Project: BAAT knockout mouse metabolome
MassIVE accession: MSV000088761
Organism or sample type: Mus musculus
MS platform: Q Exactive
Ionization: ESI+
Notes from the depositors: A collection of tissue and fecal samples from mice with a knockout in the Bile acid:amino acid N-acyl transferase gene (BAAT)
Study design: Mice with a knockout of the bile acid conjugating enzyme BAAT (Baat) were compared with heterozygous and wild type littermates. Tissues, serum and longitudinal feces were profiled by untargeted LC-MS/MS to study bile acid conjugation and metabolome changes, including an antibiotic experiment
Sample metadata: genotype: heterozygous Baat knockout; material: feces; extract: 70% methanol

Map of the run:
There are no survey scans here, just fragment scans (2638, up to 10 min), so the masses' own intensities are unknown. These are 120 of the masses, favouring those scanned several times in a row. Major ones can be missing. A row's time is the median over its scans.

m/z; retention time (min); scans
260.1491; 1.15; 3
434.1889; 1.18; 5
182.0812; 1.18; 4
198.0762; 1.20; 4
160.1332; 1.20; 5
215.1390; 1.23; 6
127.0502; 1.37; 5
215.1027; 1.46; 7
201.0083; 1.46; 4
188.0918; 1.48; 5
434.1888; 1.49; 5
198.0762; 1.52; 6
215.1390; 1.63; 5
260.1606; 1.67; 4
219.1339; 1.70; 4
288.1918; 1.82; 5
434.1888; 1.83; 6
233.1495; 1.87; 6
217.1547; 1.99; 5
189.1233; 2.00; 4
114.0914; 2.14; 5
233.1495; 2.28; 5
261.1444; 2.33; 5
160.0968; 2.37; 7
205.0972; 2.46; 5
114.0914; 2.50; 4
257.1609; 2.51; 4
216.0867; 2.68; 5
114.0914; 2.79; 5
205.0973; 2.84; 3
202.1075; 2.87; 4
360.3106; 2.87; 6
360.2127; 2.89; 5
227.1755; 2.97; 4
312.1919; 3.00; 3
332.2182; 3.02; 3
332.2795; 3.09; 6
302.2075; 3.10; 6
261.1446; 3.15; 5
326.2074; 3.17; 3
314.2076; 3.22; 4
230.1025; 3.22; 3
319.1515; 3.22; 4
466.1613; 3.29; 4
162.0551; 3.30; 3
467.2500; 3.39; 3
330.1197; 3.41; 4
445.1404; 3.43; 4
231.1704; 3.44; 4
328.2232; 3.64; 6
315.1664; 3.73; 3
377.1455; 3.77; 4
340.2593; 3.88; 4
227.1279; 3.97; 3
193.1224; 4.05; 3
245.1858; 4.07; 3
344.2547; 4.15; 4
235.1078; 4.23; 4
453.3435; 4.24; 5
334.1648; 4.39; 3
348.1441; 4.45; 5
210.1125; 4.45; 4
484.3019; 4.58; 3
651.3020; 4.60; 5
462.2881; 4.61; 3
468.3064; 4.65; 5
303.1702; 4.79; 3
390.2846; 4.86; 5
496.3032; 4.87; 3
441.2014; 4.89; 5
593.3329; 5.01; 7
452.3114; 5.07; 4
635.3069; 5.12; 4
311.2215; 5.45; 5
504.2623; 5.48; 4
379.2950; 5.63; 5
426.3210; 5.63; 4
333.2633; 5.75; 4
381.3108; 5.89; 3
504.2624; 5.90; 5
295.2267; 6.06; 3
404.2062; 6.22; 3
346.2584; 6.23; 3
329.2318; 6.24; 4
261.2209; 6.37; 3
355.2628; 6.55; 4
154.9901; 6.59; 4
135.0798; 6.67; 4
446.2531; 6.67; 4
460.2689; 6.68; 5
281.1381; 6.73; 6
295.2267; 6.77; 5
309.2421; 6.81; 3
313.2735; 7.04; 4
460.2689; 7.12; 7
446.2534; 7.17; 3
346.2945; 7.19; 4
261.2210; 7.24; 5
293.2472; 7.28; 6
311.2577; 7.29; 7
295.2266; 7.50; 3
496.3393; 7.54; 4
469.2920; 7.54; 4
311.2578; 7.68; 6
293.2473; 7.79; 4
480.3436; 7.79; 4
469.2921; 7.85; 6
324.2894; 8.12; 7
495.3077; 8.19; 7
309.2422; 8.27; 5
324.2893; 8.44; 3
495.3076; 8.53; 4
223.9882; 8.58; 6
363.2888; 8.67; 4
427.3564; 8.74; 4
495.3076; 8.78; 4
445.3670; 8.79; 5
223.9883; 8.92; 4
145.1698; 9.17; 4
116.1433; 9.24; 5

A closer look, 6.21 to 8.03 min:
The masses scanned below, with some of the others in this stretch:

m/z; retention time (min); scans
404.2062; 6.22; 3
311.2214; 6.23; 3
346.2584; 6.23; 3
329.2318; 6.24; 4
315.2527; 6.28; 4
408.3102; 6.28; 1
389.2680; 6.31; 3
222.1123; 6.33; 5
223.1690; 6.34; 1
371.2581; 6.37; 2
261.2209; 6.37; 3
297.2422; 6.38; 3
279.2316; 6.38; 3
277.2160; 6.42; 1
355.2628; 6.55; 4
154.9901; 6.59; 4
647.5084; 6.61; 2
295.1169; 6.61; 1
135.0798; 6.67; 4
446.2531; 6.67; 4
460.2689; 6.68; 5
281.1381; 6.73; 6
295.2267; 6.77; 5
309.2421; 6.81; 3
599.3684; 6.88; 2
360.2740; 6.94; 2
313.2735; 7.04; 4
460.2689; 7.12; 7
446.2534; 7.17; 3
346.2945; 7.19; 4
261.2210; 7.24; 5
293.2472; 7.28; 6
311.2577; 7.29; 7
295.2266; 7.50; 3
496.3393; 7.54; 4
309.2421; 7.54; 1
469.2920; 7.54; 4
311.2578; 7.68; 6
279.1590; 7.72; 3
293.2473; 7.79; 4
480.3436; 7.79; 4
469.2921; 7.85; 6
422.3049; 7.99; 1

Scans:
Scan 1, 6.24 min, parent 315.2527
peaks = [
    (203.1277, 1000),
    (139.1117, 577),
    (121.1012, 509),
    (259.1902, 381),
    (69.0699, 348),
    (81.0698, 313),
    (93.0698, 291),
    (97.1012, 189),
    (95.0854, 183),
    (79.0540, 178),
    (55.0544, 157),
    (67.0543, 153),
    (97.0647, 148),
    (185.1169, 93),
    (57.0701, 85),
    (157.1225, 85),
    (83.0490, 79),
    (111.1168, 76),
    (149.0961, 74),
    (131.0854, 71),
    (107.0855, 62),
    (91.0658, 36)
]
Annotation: Putatively Dibutyl sebacate (C18H34O4, [M+H]+): CCCCOC(=O)CCCCCCCCC(=O)OCCCC.
Annotated peaks: 55.0544: C4H7+ | 57.0701: C4H9+ | 67.0543: C5H7+ | 69.0699: C5H9+ | 79.0540: C6H7+ | 81.0698: C6H9+ | 83.0490: C5H7O+ | 93.0698: C7H9+ | 95.0854: C7H11+ | 97.0647: C6H9O+ | 97.1012: C7H13+ | 107.0855: C8H11+ | 111.1168: C8H15+ | 121.1012: C9H13+ | 131.0854: C10H11+ | 139.1117: C9H15O+ | 149.0961: C10H13O+ | 157.1225: C9H17O2+ | 185.1169: C10H17O3+ | 203.1277: C10H19O4+ | 259.1902: C14H27O4+ loss of C4H8

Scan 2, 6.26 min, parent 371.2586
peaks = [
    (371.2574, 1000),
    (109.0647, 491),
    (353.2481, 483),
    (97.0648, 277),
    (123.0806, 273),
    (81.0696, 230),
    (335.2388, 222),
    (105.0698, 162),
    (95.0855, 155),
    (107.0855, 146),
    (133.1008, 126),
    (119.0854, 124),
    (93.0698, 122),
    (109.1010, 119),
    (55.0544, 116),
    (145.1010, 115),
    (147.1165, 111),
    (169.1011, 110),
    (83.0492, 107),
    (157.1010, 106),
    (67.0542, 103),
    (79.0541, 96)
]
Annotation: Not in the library, but it fragments like Medrysone (CC(=O)C1CCC2C3CC(C)C4=CC(=O)CCC4(C)C3C(O)CC12C) offset by +26.0157 = +C2H2. That gives C24H34O3 ([M+H]+). Treat the relationship as a lead only.
Annotated peaks: 67.0542: C5H7+ | 79.0541: C6H7+ | 81.0696: C6H9+ | 83.0492: C5H7O+ | 93.0698: C7H9+ | 95.0855: C7H11+ | 97.0648: C6H9O+ | 105.0698: C8H9+ | 107.0855: C8H11+ | 109.0647: C7H9O+ | 109.1010: C8H13+ | 119.0854: C9H11+ | 123.0806: C8H11O+ | 133.1008: C10H13+ | 145.1010: C11H13+ | 147.1165: C11H15+ | 157.1010: C12H13+ | 169.1011: C13H13+ | 353.2481: C24H33O2+ loss of H2O | 371.2574: C24H35O3+ precursor

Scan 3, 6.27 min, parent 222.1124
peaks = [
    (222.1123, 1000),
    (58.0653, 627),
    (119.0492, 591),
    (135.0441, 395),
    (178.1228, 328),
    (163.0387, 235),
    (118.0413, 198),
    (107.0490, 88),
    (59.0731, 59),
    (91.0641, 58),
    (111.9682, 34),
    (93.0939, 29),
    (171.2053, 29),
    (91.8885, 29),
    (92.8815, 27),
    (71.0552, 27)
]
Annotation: Composition C12H16NO3+; not identified further.
Annotated peaks: 58.0653: C3H8N+ | 107.0490: C7H7O+ | 118.0413: C8H6O+• | 119.0492: C8H7O+ | 135.0441: C8H7O2+ loss of C4H9NO | 163.0387: C9H7O3+ loss of C3H9N | 178.1228: C11H16NO+ loss of CO2 | 222.1123: C12H16NO3+ precursor

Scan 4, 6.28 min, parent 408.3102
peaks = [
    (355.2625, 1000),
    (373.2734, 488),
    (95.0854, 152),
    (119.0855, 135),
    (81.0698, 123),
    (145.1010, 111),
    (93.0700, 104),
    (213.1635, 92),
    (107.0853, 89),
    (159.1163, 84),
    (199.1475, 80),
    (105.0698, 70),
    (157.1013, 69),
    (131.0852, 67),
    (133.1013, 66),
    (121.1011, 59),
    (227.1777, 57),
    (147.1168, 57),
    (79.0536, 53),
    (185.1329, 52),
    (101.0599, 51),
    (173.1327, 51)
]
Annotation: Composition C24H42NO4+; not identified further. Likely class: Steroids and steroid derivatives.
Annotated peaks: 79.0536: C6H7+ | 81.0698: C6H9+ | 93.0700: C7H9+ | 95.0854: C7H11+ | 101.0599: C5H9O2+ | 105.0698: C8H9+ | 107.0853: C8H11+ | 119.0855: C9H11+ | 121.1011: C9H13+ | 131.0852: C10H11+ | 133.1013: C10H13+ | 145.1010: C11H13+ | 147.1168: C11H15+ | 157.1013: C12H13+ | 159.1163: C12H15+ | 173.1327: C13H17+ | 185.1329: C14H17+ | 199.1475: C15H19+ | 213.1635: C16H21+ | 355.2625: C24H35O2+ loss of 2 H2O + NH3 | 373.2734: C24H37O3+ loss of H2O + NH3
Possible structures for C24H38O4 [M+NH4]+ (probability): Apocholic acid, CC(CCC(=O)O)C1CCC2=C3CCC4CC(O)CCC4(C)C3CC(O)C21C (37%) | 7alpha-hydroxy-3-oxo-5beta-cholan-24-oate, CC(CCC(=O)O)C1CCC2C3C(O)CC4CC(=O)CCC4(C)C3CCC12C (7%) | something else (56%)

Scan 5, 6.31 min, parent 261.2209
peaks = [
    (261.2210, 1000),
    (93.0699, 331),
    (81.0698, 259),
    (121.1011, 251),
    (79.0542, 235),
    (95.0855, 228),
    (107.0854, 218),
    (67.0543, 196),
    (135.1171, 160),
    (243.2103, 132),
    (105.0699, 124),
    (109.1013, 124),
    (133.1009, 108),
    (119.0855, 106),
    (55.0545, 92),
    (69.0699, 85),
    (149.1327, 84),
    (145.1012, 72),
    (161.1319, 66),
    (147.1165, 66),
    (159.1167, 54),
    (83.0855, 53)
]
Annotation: Composition C18H29O+; not identified further.
Annotated peaks: 55.0545: C4H7+ | 67.0543: C5H7+ | 69.0699: C5H9+ | 79.0542: C6H7+ | 81.0698: C6H9+ | 83.0855: C6H11+ | 93.0699: C7H9+ | 95.0855: C7H11+ | 105.0699: C8H9+ | 107.0854: C8H11+ | 109.1013: C8H13+ | 119.0855: C9H11+ | 121.1011: C9H13+ | 133.1009: C10H13+ | 135.1171: C10H15+ | 145.1012: C11H13+ | 147.1165: C11H15+ | 149.1327: C11H17+ | 159.1167: C12H15+ | 161.1319: C12H17+ | 243.2103: C18H27+ loss of H2O | 261.2210: C18H29O+ precursor

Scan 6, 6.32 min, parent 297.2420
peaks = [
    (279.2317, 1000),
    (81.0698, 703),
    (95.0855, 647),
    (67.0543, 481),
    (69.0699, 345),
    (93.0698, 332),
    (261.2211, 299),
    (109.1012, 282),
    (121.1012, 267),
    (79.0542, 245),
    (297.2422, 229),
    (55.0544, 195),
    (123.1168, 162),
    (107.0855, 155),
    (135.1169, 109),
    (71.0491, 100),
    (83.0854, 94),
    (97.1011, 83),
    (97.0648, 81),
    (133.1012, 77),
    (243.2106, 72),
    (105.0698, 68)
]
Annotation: Composition C18H33O3+; not identified further.
Annotated peaks: 55.0544: C4H7+ | 67.0543: C5H7+ | 69.0699: C5H9+ | 71.0491: C4H7O+ | 79.0542: C6H7+ | 81.0698: C6H9+ | 83.0854: C6H11+ | 93.0698: C7H9+ | 95.0855: C7H11+ | 97.0648: C6H9O+ | 97.1011: C7H13+ | 105.0698: C8H9+ | 107.0855: C8H11+ | 109.1012: C8H13+ | 121.1012: C9H13+ | 123.1168: C9H15+ | 133.1012: C10H13+ | 135.1169: C10H15+ | 243.2106: C18H27+ loss of 3 H2O | 261.2211: C18H29O+ loss of 2 H2O | 279.2317: C18H31O2+ loss of H2O | 297.2422: C18H33O3+ precursor

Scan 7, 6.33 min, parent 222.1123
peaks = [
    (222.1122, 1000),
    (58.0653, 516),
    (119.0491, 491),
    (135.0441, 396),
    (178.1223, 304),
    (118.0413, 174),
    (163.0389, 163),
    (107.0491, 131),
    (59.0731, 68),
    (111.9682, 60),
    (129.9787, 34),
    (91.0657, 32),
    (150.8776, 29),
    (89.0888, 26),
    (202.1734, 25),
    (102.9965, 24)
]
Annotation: Composition C12H16NO3+; not identified further.
Annotated peaks: 58.0653: C3H8N+ | 107.0491: C7H7O+ | 118.0413: C8H6O+• | 119.0491: C8H7O+ | 135.0441: C8H7O2+ loss of C4H9NO | 163.0389: C9H7O3+ loss of C3H9N | 178.1223: C11H16NO+ loss of CO2 | 222.1122: C12H16NO3+ precursor

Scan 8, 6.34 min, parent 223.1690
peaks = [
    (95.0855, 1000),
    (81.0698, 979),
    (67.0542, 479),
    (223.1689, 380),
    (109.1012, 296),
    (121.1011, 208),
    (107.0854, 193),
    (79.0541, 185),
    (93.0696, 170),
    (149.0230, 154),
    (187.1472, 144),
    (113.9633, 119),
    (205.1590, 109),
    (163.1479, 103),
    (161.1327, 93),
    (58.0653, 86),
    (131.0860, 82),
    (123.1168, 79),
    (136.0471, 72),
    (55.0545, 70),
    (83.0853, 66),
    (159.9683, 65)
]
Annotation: Composition C14H23O2+; not identified further.
Annotated peaks: 55.0545: C4H7+ | 67.0542: C5H7+ | 79.0541: C6H7+ | 81.0698: C6H9+ | 83.0853: C6H11+ | 93.0696: C7H9+ | 95.0855: C7H11+ | 107.0854: C8H11+ | 109.1012: C8H13+ | 121.1011: C9H13+ | 123.1168: C9H15+ | 161.1327: C12H17+ loss of C2H6O2 | 163.1479: C12H19+ loss of C2H4O2 | 187.1472: C14H19+ loss of 2 H2O | 205.1590: C14H21O+ loss of H2O | 223.1689: C14H23O2+ precursor

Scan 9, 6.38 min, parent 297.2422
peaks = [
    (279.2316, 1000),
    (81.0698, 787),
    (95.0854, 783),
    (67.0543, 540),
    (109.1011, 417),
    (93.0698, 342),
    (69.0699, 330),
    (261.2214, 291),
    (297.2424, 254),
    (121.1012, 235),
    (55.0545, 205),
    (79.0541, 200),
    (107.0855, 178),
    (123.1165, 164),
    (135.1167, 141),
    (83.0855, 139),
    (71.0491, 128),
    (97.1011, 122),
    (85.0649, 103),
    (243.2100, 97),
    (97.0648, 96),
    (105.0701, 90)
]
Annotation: Composition C18H33O3+; not identified further.
Annotated peaks: 55.0545: C4H7+ | 67.0543: C5H7+ | 69.0699: C5H9+ | 71.0491: C4H7O+ | 79.0541: C6H7+ | 81.0698: C6H9+ | 83.0855: C6H11+ | 85.0649: C5H9O+ | 93.0698: C7H9+ | 95.0854: C7H11+ | 97.0648: C6H9O+ | 97.1011: C7H13+ | 105.0701: C8H9+ | 107.0855: C8H11+ | 109.1011: C8H13+ | 121.1012: C9H13+ | 123.1165: C9H15+ | 135.1167: C10H15+ | 243.2100: C18H27+ loss of 3 H2O | 261.2214: C18H29O+ loss of 2 H2O | 279.2316: C18H31O2+ loss of H2O | 297.2424: C18H33O3+ precursor

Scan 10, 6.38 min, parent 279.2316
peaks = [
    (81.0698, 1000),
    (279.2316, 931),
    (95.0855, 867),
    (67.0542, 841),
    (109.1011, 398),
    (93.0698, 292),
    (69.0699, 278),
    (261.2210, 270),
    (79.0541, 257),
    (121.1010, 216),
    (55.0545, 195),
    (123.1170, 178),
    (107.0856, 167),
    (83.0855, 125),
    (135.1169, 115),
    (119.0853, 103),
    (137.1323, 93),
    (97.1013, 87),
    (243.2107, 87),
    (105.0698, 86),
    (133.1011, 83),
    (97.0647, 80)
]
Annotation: Composition C18H31O2+; not identified further.
Annotated peaks: 55.0545: C4H7+ | 67.0542: C5H7+ | 69.0699: C5H9+ | 79.0541: C6H7+ | 81.0698: C6H9+ | 83.0855: C6H11+ | 93.0698: C7H9+ | 95.0855: C7H11+ | 97.0647: C6H9O+ | 97.1013: C7H13+ | 105.0698: C8H9+ | 107.0856: C8H11+ | 109.1011: C8H13+ | 119.0853: C9H11+ | 121.1010: C9H13+ | 123.1170: C9H15+ | 133.1011: C10H13+ | 135.1169: C10H15+ | 137.1323: C10H17+ | 243.2107: C18H27+ loss of 2 H2O | 261.2210: C18H29O+ loss of H2O | 279.2316: C18H31O2+ precursor

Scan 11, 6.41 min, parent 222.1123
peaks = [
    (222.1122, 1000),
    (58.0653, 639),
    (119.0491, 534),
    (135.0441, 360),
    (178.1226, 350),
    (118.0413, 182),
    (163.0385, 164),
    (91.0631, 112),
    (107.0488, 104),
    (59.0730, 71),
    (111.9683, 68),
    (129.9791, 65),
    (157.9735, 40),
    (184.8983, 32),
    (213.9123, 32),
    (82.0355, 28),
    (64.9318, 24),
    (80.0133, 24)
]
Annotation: Composition C12H16NO3+; not identified further.
Annotated peaks: 58.0653: C3H8N+ | 107.0488: C7H7O+ | 118.0413: C8H6O+• | 119.0491: C8H7O+ | 135.0441: C8H7O2+ loss of C4H9NO | 163.0385: C9H7O3+ loss of C3H9N | 178.1226: C11H16NO+ loss of CO2 | 222.1122: C12H16NO3+ precursor

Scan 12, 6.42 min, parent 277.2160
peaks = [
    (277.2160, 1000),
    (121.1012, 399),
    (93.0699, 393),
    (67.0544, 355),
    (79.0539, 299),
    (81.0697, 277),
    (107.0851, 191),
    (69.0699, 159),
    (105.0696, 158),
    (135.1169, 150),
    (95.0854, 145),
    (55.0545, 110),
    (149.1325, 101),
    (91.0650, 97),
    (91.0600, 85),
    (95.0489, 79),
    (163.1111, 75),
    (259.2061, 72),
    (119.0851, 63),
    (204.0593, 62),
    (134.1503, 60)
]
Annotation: Composition C18H29O2+; not identified further.
Annotated peaks: 55.0545: C4H7+ | 67.0544: C5H7+ | 69.0699: C5H9+ | 79.0539: C6H7+ | 81.0697: C6H9+ | 93.0699: C7H9+ | 95.0489: C6H7O+ | 95.0854: C7H11+ | 105.0696: C8H9+ | 107.0851: C8H11+ | 119.0851: C9H11+ | 121.1012: C9H13+ | 135.1169: C10H15+ | 149.1325: C11H17+ | 163.1111: C11H15O+ | 259.2061: C18H27O+ loss of H2O | 277.2160: C18H29O2+ precursor

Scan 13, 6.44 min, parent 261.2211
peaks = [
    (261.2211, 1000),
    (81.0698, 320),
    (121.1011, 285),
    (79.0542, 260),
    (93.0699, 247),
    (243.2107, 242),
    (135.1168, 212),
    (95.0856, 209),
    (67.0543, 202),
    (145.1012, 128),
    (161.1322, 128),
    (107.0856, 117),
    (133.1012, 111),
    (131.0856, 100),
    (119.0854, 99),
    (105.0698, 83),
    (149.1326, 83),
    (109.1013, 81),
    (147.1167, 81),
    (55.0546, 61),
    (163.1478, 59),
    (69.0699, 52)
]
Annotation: Composition C18H29O+; not identified further.
Annotated peaks: 55.0546: C4H7+ | 67.0543: C5H7+ | 69.0699: C5H9+ | 79.0542: C6H7+ | 81.0698: C6H9+ | 93.0699: C7H9+ | 95.0856: C7H11+ | 105.0698: C8H9+ | 107.0856: C8H11+ | 109.1013: C8H13+ | 119.0854: C9H11+ | 121.1011: C9H13+ | 131.0856: C10H11+ | 133.1012: C10H13+ | 135.1168: C10H15+ | 145.1012: C11H13+ | 147.1167: C11H15+ | 149.1326: C11H17+ | 161.1322: C12H17+ | 163.1478: C12H19+ loss of C6H10O | 243.2107: C18H27+ loss of H2O | 261.2211: C18H29O+ precursor

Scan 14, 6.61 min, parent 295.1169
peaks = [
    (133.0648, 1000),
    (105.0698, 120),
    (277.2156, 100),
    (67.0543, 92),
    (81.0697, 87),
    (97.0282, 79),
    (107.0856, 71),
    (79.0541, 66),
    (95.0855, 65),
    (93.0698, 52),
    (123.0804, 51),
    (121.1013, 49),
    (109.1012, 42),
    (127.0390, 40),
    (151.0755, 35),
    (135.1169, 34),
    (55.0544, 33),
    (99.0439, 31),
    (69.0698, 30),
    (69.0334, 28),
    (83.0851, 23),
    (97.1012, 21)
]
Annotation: Composition C15H19O6+; not identified further.
Annotated peaks: 67.0543: C5H7+ | 79.0541: C6H7+ | 81.0697: C6H9+ | 93.0698: C7H9+ | 95.0855: C7H11+ | 97.0282: C5H5O2+ | 105.0698: C8H9+ | 107.0856: C8H11+ | 109.1012: C8H13+ | 121.1013: C9H13+ | 123.0804: C8H11O+ | 127.0390: C6H7O3+ | 133.0648: C9H9O+

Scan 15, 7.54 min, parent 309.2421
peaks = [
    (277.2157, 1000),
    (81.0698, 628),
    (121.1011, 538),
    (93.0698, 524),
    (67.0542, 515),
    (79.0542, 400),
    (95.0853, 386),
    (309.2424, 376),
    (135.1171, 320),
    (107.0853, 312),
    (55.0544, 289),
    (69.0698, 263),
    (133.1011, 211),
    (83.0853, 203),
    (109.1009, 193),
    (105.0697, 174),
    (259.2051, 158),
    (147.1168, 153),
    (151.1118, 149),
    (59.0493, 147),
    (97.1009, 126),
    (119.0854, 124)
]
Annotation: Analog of FA 18:3;O; mass difference +14.0157, +CH2. Ion C19H33O3+, neutral C19H32O3. Probably one more CH2 (methylated form or homolog); the site is not known. The formula is firmer than the structure.
Annotated peaks: 55.0544: C4H7+ | 67.0542: C5H7+ | 69.0698: C5H9+ | 79.0542: C6H7+ | 81.0698: C6H9+ | 83.0853: C6H11+ | 93.0698: C7H9+ | 95.0853: C7H11+ | 97.1009: C7H13+ | 105.0697: C8H9+ | 107.0853: C8H11+ | 109.1009: C8H13+ | 119.0854: C9H11+ | 121.1011: C9H13+ | 133.1011: C10H13+ | 135.1171: C10H15+ | 147.1168: C11H15+ | 151.1118: C10H15O+ | 259.2051: C18H27O+ | 277.2157: C18H29O2+ loss of CH4O | 309.2424: C19H33O3+ precursor

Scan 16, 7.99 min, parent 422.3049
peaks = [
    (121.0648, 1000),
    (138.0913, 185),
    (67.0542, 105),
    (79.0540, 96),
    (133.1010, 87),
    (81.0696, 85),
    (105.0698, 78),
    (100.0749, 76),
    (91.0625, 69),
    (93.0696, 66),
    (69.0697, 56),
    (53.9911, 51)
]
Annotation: Likely formula C28H39NO2 ([M+H]+, ion C28H40NO2+).
Annotated peaks: 67.0542: C5H7+ | 69.0697: C5H9+ | 79.0540: C6H7+ | 81.0696: C6H9+ | 93.0696: C7H9+ | 100.0749: C5H10NO+ | 105.0698: C8H9+ | 121.0648: C8H9O+ | 133.1010: C10H13+ | 138.0913: C8H12NO+

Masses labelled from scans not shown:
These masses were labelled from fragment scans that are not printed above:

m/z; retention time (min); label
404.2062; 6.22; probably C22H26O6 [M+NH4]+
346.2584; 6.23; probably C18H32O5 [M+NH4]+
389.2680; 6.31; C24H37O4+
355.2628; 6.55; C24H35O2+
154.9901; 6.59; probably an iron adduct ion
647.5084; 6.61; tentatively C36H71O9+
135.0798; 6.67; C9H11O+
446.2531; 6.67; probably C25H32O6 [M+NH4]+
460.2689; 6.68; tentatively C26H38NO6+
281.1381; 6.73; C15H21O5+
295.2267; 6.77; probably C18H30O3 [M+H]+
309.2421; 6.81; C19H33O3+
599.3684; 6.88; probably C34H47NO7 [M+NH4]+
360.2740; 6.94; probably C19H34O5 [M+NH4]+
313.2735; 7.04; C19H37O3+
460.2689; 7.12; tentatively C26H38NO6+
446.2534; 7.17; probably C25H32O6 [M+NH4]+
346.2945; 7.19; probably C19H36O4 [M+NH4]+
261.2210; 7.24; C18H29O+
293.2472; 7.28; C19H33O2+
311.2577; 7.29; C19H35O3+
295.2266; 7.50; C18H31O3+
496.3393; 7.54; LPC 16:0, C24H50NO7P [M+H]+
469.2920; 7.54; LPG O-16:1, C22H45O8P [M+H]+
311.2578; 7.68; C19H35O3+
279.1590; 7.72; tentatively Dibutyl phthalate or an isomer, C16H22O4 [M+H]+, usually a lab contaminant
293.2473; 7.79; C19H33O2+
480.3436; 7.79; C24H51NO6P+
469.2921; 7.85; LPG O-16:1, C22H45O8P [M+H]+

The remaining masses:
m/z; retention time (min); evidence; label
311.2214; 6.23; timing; probably [M+H-H2O]+ of the molecule that gives 346.2584 (C18H32O5)
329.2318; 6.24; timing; probably [M+H]+ of the molecule that gives 346.2584 (C18H32O5)
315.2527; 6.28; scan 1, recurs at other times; putatively Dibutyl sebacate, C18H34O4 [M+H]+, usually a lab contaminant (perhaps background, or a peak's tail)
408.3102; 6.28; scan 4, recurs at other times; C24H42NO4+ (perhaps background, or a peak's tail)
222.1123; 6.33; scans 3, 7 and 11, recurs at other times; C12H16NO3+ (perhaps background, or a peak's tail)
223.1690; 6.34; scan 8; C14H23O2+
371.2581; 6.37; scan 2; probably C24H34O3 [M+H]+
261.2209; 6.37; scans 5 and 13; C18H29O+
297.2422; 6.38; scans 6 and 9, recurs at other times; C18H33O3+ (perhaps background, or a peak's tail)
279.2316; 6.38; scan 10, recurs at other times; C18H31O2+ (perhaps background, or a peak's tail)
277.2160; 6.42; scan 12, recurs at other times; C18H29O2+ (perhaps background, or a peak's tail)
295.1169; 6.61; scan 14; C15H19O6+
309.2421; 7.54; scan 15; C19H33O3+
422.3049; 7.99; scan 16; probably C28H39NO2 [M+H]+

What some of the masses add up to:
- At 6.23 min, 3 masses probably come from one molecule, C18H32O5: 346.2584 [M+NH4]+, 329.2318 [M+H]+ and 311.2214 [M+H-H2O]+.